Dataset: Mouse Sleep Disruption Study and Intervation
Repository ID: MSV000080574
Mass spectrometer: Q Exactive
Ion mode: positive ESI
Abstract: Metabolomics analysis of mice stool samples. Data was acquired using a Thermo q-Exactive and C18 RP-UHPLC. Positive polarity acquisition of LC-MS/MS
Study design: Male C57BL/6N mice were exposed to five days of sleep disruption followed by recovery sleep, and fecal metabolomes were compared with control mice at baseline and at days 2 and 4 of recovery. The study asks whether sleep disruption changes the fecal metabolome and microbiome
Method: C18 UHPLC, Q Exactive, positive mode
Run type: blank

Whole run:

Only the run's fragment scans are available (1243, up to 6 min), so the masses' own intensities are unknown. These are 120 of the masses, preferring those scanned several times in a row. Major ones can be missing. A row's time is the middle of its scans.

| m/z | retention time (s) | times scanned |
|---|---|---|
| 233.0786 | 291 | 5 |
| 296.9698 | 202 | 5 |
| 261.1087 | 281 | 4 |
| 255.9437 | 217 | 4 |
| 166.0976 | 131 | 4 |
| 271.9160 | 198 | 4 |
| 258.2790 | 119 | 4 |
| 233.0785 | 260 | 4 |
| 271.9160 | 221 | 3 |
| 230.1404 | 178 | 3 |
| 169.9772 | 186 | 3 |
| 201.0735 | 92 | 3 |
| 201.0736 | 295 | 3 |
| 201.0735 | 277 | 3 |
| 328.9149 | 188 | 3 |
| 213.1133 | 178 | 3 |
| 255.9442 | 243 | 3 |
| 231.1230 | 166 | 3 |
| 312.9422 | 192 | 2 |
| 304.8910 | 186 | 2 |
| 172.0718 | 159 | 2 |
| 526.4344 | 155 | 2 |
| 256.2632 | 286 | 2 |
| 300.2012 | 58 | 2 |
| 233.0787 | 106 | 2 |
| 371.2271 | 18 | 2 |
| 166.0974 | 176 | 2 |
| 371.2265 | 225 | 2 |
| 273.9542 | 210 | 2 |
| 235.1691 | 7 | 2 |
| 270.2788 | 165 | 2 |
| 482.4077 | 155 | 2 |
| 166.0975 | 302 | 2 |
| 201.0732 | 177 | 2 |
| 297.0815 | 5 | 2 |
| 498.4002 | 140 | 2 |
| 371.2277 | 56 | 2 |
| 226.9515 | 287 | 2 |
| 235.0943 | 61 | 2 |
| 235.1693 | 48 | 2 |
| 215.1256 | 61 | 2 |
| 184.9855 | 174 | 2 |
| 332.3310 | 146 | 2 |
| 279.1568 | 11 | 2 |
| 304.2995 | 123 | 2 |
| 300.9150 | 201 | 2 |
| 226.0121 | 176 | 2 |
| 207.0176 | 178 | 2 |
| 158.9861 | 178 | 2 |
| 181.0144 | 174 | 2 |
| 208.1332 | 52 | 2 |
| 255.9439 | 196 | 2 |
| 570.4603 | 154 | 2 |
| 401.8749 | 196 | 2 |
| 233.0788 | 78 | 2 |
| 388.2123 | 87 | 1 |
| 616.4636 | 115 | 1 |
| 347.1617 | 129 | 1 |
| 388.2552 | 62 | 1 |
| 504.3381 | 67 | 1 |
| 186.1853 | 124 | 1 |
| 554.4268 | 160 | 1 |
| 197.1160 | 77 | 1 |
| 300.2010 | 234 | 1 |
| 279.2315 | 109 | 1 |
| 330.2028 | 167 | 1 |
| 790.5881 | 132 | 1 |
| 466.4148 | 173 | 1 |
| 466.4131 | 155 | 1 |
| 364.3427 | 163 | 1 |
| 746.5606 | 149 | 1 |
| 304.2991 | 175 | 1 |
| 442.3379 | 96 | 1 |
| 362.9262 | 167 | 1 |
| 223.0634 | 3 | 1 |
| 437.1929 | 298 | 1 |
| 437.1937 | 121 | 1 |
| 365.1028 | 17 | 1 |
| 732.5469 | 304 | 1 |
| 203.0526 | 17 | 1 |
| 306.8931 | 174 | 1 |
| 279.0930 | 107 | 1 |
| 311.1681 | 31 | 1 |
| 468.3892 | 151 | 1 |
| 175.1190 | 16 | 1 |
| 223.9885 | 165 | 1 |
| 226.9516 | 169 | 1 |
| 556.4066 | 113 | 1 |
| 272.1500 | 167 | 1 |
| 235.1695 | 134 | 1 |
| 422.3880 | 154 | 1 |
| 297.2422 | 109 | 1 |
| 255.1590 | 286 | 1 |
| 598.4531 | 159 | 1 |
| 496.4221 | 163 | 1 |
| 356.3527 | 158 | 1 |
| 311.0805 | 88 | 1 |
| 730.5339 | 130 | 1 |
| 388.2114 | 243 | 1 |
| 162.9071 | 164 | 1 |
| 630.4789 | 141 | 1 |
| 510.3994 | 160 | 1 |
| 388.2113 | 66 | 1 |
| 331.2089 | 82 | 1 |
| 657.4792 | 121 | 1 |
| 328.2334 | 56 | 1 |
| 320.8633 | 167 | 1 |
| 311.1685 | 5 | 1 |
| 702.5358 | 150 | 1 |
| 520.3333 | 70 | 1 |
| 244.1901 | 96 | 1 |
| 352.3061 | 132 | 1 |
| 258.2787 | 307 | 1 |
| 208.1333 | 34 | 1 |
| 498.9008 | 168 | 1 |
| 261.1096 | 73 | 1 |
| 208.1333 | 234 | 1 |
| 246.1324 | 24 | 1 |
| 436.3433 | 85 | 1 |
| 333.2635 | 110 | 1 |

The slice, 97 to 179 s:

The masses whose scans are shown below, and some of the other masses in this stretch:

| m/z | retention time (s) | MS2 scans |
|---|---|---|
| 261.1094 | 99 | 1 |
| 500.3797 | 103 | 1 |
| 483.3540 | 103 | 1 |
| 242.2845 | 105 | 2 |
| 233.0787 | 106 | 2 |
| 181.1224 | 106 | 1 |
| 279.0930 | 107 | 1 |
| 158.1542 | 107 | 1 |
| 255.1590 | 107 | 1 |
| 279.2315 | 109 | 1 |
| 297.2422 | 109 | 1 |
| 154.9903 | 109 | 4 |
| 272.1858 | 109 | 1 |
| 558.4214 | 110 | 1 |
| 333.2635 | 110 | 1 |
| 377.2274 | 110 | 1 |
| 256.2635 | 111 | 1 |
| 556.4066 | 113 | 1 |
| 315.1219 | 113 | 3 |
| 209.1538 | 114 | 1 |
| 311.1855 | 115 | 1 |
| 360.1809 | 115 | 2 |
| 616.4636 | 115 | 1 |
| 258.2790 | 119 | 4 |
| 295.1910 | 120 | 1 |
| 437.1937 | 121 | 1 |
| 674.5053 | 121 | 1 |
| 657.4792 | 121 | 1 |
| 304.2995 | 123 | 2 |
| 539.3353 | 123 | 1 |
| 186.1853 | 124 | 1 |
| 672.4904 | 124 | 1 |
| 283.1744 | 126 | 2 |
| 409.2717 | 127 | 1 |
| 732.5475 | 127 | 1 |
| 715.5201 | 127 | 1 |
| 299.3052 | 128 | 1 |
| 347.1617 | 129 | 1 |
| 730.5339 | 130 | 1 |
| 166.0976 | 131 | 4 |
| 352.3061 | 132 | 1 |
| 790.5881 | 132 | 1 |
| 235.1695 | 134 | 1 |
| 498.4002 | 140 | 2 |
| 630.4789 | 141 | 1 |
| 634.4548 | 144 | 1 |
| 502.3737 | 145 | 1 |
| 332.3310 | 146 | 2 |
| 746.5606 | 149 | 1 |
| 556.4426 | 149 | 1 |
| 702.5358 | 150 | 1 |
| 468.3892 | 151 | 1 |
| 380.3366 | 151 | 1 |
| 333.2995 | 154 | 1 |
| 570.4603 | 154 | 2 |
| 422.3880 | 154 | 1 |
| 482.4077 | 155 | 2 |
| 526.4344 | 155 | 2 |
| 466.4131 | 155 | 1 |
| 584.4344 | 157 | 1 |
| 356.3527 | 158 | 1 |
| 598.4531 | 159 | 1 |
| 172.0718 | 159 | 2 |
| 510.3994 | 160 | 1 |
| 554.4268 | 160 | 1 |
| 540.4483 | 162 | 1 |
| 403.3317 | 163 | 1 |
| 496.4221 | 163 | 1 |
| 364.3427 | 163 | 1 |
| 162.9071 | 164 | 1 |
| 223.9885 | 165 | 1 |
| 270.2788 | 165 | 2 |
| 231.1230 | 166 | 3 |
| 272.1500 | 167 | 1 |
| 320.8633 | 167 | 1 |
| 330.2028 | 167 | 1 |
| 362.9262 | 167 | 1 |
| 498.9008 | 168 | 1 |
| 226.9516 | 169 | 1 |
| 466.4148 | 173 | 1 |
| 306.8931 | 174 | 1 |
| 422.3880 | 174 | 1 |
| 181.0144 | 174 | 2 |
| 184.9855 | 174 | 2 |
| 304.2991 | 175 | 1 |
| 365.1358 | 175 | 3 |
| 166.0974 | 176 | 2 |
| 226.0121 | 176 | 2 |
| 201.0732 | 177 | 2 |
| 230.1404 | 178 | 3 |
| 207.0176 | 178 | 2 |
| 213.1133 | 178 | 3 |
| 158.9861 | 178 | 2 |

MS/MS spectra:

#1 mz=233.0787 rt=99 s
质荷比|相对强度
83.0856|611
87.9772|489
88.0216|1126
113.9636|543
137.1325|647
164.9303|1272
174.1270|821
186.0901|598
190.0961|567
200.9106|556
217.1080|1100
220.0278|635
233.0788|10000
The ion is C11H14NaO4+. This ion alone may not settle the call.

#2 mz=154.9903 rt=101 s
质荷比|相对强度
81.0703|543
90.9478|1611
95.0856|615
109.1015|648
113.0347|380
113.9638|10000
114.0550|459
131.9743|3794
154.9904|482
Probably not a sample metabolite as such: iron adduct ion, FeC4H7N2O+.

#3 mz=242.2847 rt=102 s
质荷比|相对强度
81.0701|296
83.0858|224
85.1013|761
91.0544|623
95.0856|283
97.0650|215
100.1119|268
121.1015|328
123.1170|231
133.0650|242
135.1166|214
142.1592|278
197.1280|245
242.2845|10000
Fragments: 142.1592 C9H20N+, 100.1119 C6H14N+, 85.1013 C6H13+, 83.0858 C6H11+. The ion is C16H36N+.

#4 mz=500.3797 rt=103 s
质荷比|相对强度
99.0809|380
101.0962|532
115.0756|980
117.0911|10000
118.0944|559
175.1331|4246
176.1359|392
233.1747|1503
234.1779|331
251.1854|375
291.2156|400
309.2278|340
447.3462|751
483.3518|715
Fragment formulas: 233.1747 C12H25O4+, 175.1331 C9H19O3+, 117.0911 C6H13O2+. PPG (8), CC(O)COC(C)COC(C)COC(C)COC(C)COC(C)COC(C)COC(C)CO or a close isomer (C24H50O9, [M+NH4]+). Class: Organooxygen compounds.
Possible structures for C24H50O9 [M+NH4]+ (probability):
47% PPG (8), CC(O)COC(C)COC(C)COC(C)COC(C)COC(C)COC(C)COC(C)CO
5% OCCCOCCCOCCCOCCCOCCCOCCCOCCCOCCCO
4% CC(O)COC(C)COC(C)COC(C)COCC(C)OCC(C)OCC(C)OCC(C)O
44% not listed

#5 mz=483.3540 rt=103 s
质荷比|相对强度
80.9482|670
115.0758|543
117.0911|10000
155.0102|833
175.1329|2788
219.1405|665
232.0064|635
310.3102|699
Elutes with scan 4, and the two masses fit one molecule, C24H50O9, as [M+NH4]+ there and [M+H]+ here. Fragments: 175.1329 C9H19O3+, 117.0911 C6H13O2+. Tentatively PPG (8), CC(O)COC(C)COC(C)COC(C)COC(C)COC(C)COC(C)COC(C)CO (C24H50O9, [M+H]+). Class: Organooxygen compounds.
Possible structures for C24H50O9 [M+H]+ (probability):
60% PPG (8), CC(O)COC(C)COC(C)COC(C)COC(C)COC(C)COC(C)COC(C)CO
6% CC(O)COC(C)COC(C)COC(C)COCC(C)OCC(C)OCC(C)OCC(C)O
6% OCCCOCCCOCCCOCCCOCCCOCCCOCCCOCCCO
28% not listed

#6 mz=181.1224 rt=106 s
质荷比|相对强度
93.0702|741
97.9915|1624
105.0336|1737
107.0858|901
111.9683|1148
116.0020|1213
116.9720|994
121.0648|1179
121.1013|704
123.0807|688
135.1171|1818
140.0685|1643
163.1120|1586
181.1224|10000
Assigned ions: 163.1120 C11H15O+, 135.1171 C10H15+, 121.1013 C9H13+, 121.0648 C8H9O+, 107.0858 C8H11+, 93.0702 C7H9+. C11H17O2+; most likely C11H16O2 as [M+H]+. No structure assigned.

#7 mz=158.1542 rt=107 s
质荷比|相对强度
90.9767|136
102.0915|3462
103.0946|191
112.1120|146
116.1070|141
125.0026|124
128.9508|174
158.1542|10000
C9H20NO+; most likely C9H19NO as [M+H]+. No structure assigned. A better scan would help confirm this.

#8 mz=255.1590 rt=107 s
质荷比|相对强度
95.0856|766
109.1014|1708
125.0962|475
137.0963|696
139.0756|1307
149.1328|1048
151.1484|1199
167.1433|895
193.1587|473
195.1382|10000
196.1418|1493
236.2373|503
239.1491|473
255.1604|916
Fragment formulas: 195.1382 C12H19O2+, 139.0756 C8H11O2+, 109.1014 C8H13+. C14H23O4+; most likely C14H22O4 as [M+H]+. No structure assigned.

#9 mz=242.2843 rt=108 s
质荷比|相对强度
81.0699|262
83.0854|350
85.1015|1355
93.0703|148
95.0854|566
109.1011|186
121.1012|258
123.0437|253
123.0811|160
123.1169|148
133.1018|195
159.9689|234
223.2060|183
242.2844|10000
Assigned ions: 85.1015 C6H13+, 83.0854 C6H11+. The ion is C16H36N+.

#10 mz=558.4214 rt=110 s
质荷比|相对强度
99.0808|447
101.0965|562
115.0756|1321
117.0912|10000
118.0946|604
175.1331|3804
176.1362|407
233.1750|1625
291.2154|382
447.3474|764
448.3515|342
Tentatively PPG (9), CC(O)COC(C)COC(C)COC(C)COC(C)COC(C)COC(C)COC(C)COC(C)CO or a related isomer (C27H56O10, [M+NH4]+). Class: Organooxygen compounds.
Possible structures for C27H56O10 [M+NH4]+ (probability):
42% PPG (9), CC(O)COC(C)COC(C)COC(C)COC(C)COC(C)COC(C)COC(C)COC(C)CO
58% not listed

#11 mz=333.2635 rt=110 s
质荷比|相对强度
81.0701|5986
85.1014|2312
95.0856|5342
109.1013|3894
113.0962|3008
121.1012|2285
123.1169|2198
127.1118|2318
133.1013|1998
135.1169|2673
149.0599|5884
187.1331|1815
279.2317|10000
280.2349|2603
Fragments: 279.2317 C18H31O2+, 81.0701 C6H9+. Tentatively 9,10,11-trihydroxyoctadecanoic acid, CCCCCCCC(O)C(O)C(O)CCCCCCCC(=O)O or a related isomer (C18H36O5, [M+H]+). Class: Fatty Acyls.
Possible structures for C18H36O5 [M+H]+ (probability):
12% 9,10,11-trihydroxyoctadecanoic acid, CCCCCCCC(O)C(O)C(O)CCCCCCCC(=O)O
5% Isophloionolic acid, O=C(O)CCCCCCCC(O)C(O)CCCCCCCCO
3% 9,10,12-trihydroxyoctadecanoic acid, CCCCCCC(O)CC(O)C(O)CCCCCCCC(=O)O
80% not listed

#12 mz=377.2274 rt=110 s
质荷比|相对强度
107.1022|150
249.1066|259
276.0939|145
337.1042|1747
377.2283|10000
Appears at about the same time as scan 11, and the two masses fit one molecule, C18H36O5, as [M+H]+ there and [M+2Na-H]+ here. Without that clue: Best ion formula, uncertain: C17H33N2O7+. A better scan would help confirm this.

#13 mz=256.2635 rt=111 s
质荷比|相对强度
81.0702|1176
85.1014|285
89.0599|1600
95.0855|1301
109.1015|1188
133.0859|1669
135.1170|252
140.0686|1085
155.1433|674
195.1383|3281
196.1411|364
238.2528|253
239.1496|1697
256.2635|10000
The ion is C16H34NO+. A better scan would help confirm this.

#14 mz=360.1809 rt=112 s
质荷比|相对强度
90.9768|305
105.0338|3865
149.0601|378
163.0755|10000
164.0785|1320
Assigned ions: 163.0755 C10H11O2+, 105.0338 C7H5O+. Tentatively Di(propylene glycol) dibenzoate, CC(COCC(C)OC(=O)c1ccccc1)OC(=O)c1ccccc1 (C20H22O5, [M+NH4]+). Class: Benzene and substituted derivatives.
Possible structures for C20H22O5 [M+NH4]+ (probability):
63% Di(propylene glycol) dibenzoate, CC(COCC(C)OC(=O)c1ccccc1)OC(=O)c1ccccc1
14% 2-(2-benzoyloxypropoxy)propyl benzoate, CC(COC(=O)c1ccccc1)OCC(C)OC(=O)c1ccccc1
6% 2-(1-benzoyloxypropan-2-yloxy)propyl benzoate, CC(COC(=O)c1ccccc1)OC(C)COC(=O)c1ccccc1
4% 3-(3-benzoyloxypropoxy)propyl benzoate, O=C(OCCCOCCCOC(=O)c1ccccc1)c1ccccc1
13% not listed

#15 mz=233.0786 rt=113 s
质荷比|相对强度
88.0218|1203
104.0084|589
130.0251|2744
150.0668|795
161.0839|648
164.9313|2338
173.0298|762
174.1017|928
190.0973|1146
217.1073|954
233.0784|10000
The ion is C11H14NaO4+. This ion alone may not settle the call.

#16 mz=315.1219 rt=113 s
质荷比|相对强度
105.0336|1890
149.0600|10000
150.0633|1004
Fragment formulas: 149.0600 C9H9O2+, 105.0336 C7H5O+. [M+H]+ of C18H18O5, probably Diethylene glycol dibenzoate, O=C(OCCOCCOC(=O)c1ccccc1)c1ccccc1.
Possible structures for C18H18O5 [M+H]+ (probability):
84% Diethylene glycol dibenzoate, O=C(OCCOCCOC(=O)c1ccccc1)c1ccccc1
16% not listed

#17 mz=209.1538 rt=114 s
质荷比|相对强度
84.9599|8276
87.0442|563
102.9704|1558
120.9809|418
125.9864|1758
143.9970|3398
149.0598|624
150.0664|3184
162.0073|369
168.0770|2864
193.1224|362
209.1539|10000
The ion is C13H21O2+. A better scan would help confirm this. Some main peaks are unassigned, so the spectrum may be mixed.

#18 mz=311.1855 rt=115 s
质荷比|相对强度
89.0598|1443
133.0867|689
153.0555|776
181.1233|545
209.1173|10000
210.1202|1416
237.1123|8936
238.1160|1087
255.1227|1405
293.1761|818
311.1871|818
Assigned product ions: 237.1123 C13H17O4+, 209.1173 C12H17O3+. C17H27O5+; most likely C17H26O5 as [M+H]+. No structure assigned.

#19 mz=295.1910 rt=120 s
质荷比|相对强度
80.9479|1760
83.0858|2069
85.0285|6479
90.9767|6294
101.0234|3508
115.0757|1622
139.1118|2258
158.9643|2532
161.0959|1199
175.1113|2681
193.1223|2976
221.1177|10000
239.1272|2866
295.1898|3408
Fragments: 221.1177 C13H17O3+, 193.1223 C12H17O2+, 101.0234 C4H5O3+, 85.0285 C4H5O2+. C17H27O4+; most likely C17H26O4 as [M+H]+. No structure assigned.

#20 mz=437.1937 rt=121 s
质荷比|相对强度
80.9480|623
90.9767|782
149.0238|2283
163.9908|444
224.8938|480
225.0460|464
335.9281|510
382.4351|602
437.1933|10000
Best ion formula, uncertain: C24H30NaO6+.

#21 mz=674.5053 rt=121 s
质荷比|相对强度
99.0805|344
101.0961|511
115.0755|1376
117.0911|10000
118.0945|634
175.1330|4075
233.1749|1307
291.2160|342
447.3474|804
Fragments: 233.1749 C12H25O4+, 175.1330 C9H19O3+, 117.0911 C6H13O2+, 115.0755 C6H11O2+, 101.0961 C6H13O+. Likely PPG (11), CC(O)COC(C)COC(C)COC(C)COC(C)COC(C)COC(C)COC(C)COC(C)COC(C)COC(C)CO or a close isomer (C33H68O12, [M+NH4]+). Class: Organooxygen compounds.
Possible structures for C33H68O12 [M+NH4]+ (probability):
41% PPG (11), CC(O)COC(C)COC(C)COC(C)COC(C)COC(C)COC(C)COC(C)COC(C)COC(C)COC(C)CO
59% not listed

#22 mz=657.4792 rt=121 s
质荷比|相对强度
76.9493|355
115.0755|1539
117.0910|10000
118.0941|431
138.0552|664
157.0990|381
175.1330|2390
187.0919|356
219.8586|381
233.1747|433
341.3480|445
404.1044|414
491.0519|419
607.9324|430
Appears at about the same time as scan 21, and together they fit one molecule, C33H68O12, as [M+NH4]+ there and [M+H]+ here. [M+H]+ of C33H68O12, probably PPG (11), CC(O)COC(C)COC(C)COC(C)COC(C)COC(C)COC(C)COC(C)COC(C)COC(C)COC(C)CO. Class: Organooxygen compounds. A better scan would help confirm this.
Possible structures for C33H68O12 [M+H]+ (probability):
83% PPG (11), CC(O)COC(C)COC(C)COC(C)COC(C)COC(C)COC(C)COC(C)COC(C)COC(C)COC(C)CO
17% not listed

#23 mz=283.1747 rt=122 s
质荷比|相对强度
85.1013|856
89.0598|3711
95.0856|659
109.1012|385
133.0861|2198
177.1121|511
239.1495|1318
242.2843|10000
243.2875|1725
The ion is C12H27O7+. A better scan would help confirm this. Some main peaks are unassigned, so the spectrum may be mixed.

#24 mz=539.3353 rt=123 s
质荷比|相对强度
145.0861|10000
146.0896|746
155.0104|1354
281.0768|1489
Assigned product ions: 155.0104 C3H8O5P+, 145.0861 C7H13O3+. Best ion formula, uncertain: C26H52O9P+.

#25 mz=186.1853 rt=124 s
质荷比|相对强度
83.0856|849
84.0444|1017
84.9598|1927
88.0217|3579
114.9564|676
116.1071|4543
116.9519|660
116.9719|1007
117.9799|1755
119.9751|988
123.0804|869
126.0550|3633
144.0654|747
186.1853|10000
Fragments: 116.1071 C6H14NO+, 83.0856 C6H11+. C11H24NO+; most likely C11H23NO as [M+H]+. No structure assigned.

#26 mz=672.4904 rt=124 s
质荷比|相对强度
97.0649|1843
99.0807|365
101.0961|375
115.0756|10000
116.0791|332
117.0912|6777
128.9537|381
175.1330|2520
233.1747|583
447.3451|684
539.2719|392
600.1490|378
Fragments: 117.0912 C6H13O2+, 115.0756 C6H11O2+. C33H70NO12+; most likely C33H66O12 as [M+NH4]+. No structure assigned.
Possible structures for C33H66O12 [M+NH4]+ (probability):
13% CC(O)COC(C)COC(C)COC(C)COC(C)COC(C)COC(C)COC(C)COC(C)COC(C)COCC1CO1 (in silico)
87% not listed

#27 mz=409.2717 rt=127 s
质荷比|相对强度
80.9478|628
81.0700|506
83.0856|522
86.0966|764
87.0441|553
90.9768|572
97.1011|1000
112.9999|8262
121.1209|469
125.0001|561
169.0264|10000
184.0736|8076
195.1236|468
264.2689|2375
Candidate ion formulas, none certain: C20H42O6P+ 0.52. Top candidate: [M+H]+ of C20H41O6P. Under C20H42O6P+: fragments: 169.0264 C4H10O5P+, 125.0001 C2H6O4P+, 112.9999 CH6O4P+, 97.1011 C7H13+, 87.0441 C4H7O2+, 83.0856 C6H11+.

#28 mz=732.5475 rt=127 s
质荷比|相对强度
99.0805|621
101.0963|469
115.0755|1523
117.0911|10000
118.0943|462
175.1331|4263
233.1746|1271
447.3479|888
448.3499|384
Assigned product ions: 175.1331 C9H19O3+, 117.0911 C6H13O2+. PPG (12), CC(O)COC(C)COC(C)COC(C)COC(C)COC(C)COC(C)COC(C)COC(C)COC(C)COC(C)COC(C)CO or a close isomer (C36H74O13, [M+NH4]+). Class: Organooxygen compounds.
Possible structures for C36H74O13 [M+NH4]+ (probability):
45% PPG (12), CC(O)COC(C)COC(C)COC(C)COC(C)COC(C)COC(C)COC(C)COC(C)COC(C)COC(C)COC(C)CO
55% not listed

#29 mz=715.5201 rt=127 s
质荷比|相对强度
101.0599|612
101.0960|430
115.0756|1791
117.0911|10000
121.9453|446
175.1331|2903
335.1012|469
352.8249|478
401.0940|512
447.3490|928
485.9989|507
Appears at about the same time as scan 28, and together they fit one molecule, C36H74O13, as [M+NH4]+ there and [M+H]+ here. Assigned ions: 175.1331 C9H19O3+, 117.0911 C6H13O2+, 115.0756 C6H11O2+, 101.0960 C6H13O+, 101.0599 C5H9O2+. Tentatively PPG (12), CC(O)COC(C)COC(C)COC(C)COC(C)COC(C)COC(C)COC(C)COC(C)COC(C)COC(C)COC(C)CO (C36H74O13, [M+H]+). Class: Organooxygen compounds.
Possible structures for C36H74O13 [M+H]+ (probability):
67% PPG (12), CC(O)COC(C)COC(C)COC(C)COC(C)COC(C)COC(C)COC(C)COC(C)COC(C)COC(C)COC(C)CO
33% not listed

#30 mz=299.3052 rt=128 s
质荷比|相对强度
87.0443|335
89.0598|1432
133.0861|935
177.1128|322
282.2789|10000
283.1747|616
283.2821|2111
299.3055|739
C18H39N2O+; most likely C18H38N2O as [M+H]+. No structure assigned.
Possible structures for C18H38N2O [M+H]+ (probability):
15% N-(2-aminoethyl)hexadecanamide, CCCCCCCCCCCCCCCC(=O)NCCN
8% CCCCCCCCCCCCCCC(=O)NCCCN (in silico)
77% not listed

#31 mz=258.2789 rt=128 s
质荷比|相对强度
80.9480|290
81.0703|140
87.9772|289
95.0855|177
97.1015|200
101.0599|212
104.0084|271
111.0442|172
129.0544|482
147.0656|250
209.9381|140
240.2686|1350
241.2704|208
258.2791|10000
Assigned product ions: 240.2686 C16H34N+, 97.1015 C7H13+, 95.0855 C7H11+, 81.0703 C6H9+. C16H36NO+; most likely C16H35NO as [M+H]+. No structure assigned.

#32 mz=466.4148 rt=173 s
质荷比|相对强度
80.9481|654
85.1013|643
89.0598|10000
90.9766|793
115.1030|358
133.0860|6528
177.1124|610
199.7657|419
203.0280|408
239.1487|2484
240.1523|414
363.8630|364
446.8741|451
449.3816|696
By mass alone: 89.0598 C4H9O2+, 85.1013 C6H13+. Commonly read as 89.0598 (polyethylene glycol unit), though other structures fit.

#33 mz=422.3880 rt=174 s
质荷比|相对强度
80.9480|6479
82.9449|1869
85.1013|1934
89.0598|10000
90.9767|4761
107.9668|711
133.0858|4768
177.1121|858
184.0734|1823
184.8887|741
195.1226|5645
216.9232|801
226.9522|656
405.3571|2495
By mass alone: 89.0598 C4H9O2+, 85.1013 C6H13+. Commonly read as 89.0598 (polyethylene glycol unit), though other structures fit.

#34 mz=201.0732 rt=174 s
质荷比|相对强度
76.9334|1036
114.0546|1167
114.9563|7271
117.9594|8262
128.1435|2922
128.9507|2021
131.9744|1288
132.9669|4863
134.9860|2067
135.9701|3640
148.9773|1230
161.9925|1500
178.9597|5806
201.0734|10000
Reads as inorganic or metal-containing ion. A better scan would help confirm this.

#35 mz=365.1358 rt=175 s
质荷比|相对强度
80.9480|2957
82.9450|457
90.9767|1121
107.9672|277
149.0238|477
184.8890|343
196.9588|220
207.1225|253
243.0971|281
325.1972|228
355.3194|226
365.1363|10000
Best ion formula, uncertain: C20H22NaO5+. This ion alone may not settle the call.

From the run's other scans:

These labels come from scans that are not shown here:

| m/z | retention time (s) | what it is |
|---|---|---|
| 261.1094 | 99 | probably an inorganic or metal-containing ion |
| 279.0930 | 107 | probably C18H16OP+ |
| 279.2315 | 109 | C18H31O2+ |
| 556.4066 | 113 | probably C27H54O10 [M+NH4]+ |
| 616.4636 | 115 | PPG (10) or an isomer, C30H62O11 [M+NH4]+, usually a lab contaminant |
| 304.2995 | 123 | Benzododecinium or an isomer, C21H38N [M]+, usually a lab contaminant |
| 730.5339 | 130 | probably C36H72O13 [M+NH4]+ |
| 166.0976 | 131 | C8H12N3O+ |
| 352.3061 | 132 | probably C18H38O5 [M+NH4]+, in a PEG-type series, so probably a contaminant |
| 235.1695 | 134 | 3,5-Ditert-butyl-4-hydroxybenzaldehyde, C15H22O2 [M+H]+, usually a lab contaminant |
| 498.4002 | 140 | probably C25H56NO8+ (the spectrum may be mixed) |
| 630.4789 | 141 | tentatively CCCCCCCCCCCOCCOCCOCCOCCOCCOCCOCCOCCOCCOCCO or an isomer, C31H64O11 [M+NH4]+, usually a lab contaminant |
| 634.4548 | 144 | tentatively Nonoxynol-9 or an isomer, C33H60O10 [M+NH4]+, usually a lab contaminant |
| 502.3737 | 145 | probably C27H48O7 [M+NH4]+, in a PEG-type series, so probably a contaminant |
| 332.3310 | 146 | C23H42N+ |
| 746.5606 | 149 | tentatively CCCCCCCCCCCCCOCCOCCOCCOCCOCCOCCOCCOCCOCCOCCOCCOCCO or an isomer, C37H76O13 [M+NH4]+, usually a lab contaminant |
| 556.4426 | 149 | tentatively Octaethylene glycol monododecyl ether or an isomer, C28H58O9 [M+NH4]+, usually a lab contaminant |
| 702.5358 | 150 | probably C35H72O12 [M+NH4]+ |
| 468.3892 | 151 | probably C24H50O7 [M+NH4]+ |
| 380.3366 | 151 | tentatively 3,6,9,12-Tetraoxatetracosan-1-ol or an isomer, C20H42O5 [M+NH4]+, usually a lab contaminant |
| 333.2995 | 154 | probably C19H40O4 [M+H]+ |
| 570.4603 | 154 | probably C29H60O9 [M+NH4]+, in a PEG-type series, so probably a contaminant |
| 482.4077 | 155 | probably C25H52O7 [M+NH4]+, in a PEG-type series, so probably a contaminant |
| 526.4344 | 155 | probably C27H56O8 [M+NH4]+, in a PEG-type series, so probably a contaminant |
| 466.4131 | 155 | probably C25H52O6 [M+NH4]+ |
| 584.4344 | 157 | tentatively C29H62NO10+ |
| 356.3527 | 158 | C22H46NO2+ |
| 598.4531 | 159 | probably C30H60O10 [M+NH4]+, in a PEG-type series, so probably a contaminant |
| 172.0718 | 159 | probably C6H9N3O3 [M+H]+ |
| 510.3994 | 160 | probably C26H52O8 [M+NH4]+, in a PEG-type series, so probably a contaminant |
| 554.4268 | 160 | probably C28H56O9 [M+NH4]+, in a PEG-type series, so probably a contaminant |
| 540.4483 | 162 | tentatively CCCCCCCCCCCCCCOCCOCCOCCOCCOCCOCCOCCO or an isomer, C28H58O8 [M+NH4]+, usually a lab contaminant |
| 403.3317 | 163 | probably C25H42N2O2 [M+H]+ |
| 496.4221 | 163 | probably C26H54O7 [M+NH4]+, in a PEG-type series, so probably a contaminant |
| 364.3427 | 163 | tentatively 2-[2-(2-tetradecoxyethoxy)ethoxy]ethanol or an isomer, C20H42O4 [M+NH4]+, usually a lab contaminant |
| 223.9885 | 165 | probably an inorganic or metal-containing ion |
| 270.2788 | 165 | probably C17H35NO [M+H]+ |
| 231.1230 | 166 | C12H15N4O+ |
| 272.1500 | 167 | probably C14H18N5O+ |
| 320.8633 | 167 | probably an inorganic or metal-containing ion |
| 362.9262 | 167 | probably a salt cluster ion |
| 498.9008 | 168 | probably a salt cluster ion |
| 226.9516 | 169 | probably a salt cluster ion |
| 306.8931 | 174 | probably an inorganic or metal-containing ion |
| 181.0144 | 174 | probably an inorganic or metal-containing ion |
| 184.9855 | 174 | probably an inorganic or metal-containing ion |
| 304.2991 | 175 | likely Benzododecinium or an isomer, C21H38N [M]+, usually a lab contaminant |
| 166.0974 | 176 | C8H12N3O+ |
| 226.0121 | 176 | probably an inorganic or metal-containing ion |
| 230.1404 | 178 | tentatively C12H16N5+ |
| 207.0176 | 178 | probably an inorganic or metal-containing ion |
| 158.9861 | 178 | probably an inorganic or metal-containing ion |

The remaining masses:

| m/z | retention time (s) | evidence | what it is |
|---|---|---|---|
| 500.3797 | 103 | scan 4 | PPG (8) or an isomer, C24H50O9 [M+NH4]+, usually a lab contaminant |
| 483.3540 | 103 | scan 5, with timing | probably [M+H]+ of the molecule that gives 500.3797 (PPG (8) or an isomer), usually a lab contaminant |
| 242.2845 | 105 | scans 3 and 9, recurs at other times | probably C16H36N+ (perhaps background, or a peak's tail) |
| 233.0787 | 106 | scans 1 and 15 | probably C11H14NaO4+ |
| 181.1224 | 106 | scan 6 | probably C11H16O2 [M+H]+ |
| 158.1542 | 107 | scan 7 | probably C9H19NO [M+H]+ |
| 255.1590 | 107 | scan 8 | probably C14H22O4 [M+H]+ |
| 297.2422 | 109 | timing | probably [M+H-2H2O]+ of the molecule that gives 333.2635 (tentatively 9,10,11-trihydroxyoctadecanoic acid or an isomer) |
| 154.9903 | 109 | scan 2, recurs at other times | probably an iron adduct ion (perhaps background, or a peak's tail) |
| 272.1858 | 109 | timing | probably [M+NH4]+ of the molecule that gives 255.1590 (C14H22O4) |
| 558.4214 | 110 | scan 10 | tentatively PPG (9) or an isomer, C27H56O10 [M+NH4]+, usually a lab contaminant |
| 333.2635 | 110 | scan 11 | tentatively 9,10,11-trihydroxyoctadecanoic acid or an isomer, C18H36O5 [M+H]+ |
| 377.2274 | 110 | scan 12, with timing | tentatively C17H33N2O7+, though it may just be [M+2Na-H]+ of the molecule that gives 333.2635 (tentatively 9,10,11-trihydroxyoctadecanoic acid or an isomer) |
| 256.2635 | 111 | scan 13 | probably C16H34NO+ |
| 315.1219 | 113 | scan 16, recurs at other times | likely Diethylene glycol dibenzoate, C18H18O5 [M+H]+, usually a lab contaminant (perhaps background, or a peak's tail) |
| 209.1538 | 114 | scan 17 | probably C13H21O2+ (the spectrum may be mixed) |
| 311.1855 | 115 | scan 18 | probably C17H26O5 [M+H]+ |
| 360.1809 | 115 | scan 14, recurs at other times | tentatively Di(propylene glycol) dibenzoate, C20H22O5 [M+NH4]+, usually a lab contaminant (perhaps background, or a peak's tail) |
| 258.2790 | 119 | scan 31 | probably C16H35NO [M+H]+ |
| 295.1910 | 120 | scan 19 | probably C17H26O4 [M+H]+ |
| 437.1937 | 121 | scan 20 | tentatively C24H30NaO6+ |
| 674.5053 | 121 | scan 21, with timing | probably [M+NH4]+ of the molecule that gives 657.4792 (likely PPG (11)), usually a lab contaminant |
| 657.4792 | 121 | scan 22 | likely PPG (11), C33H68O12 [M+H]+, usually a lab contaminant |
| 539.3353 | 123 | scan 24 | tentatively C26H52O9P+ |
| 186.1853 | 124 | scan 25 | probably C11H23NO [M+H]+ |
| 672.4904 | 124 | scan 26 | probably C33H66O12 [M+NH4]+ |
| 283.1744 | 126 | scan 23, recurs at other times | probably C12H27O7+ (the spectrum may be mixed) (perhaps background, or a peak's tail) |
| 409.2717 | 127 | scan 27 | no label |
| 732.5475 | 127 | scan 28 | PPG (12) or an isomer, C36H74O13 [M+NH4]+, usually a lab contaminant |
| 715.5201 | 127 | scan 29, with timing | probably [M+H]+ of the molecule that gives 732.5475 (PPG (12) or an isomer), usually a lab contaminant |
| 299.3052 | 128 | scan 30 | probably C18H38N2O [M+H]+ |
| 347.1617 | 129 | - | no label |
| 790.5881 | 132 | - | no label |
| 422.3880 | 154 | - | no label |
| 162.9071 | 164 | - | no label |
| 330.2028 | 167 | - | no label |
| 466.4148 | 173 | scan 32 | no label |
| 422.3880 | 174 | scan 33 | no label |
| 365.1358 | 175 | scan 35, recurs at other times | tentatively C20H22NaO5+ (perhaps background, or a peak's tail) |
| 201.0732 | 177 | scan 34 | probably an inorganic or metal-containing ion |
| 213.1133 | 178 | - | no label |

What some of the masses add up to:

- At 103 s, 2 masses probably come from one molecule, PPG (8) or an isomer (C24H50O9), usually a lab contaminant: 500.3797 [M+NH4]+ and 483.3540 [M+H]+.
- At 107 s, 2 masses probably come from one molecule, C14H22O4: 255.1590 [M+H]+ and 272.1858 [M+NH4]+.
- At 110 s, 2 masses probably come from one molecule, tentatively 9,10,11-trihydroxyoctadecanoic acid or an isomer (C18H36O5): 333.2635 [M+H]+ and 297.2422 [M+H-2H2O]+.
- At 121 s, 2 masses probably come from one molecule, likely PPG (11) (C33H68O12), usually a lab contaminant: 657.4792 [M+H]+ and 674.5053 [M+NH4]+.
- At 127 s, 2 masses probably come from one molecule, PPG (12) or an isomer (C36H74O13), usually a lab contaminant: 732.5475 [M+NH4]+ and 715.5201 [M+H]+.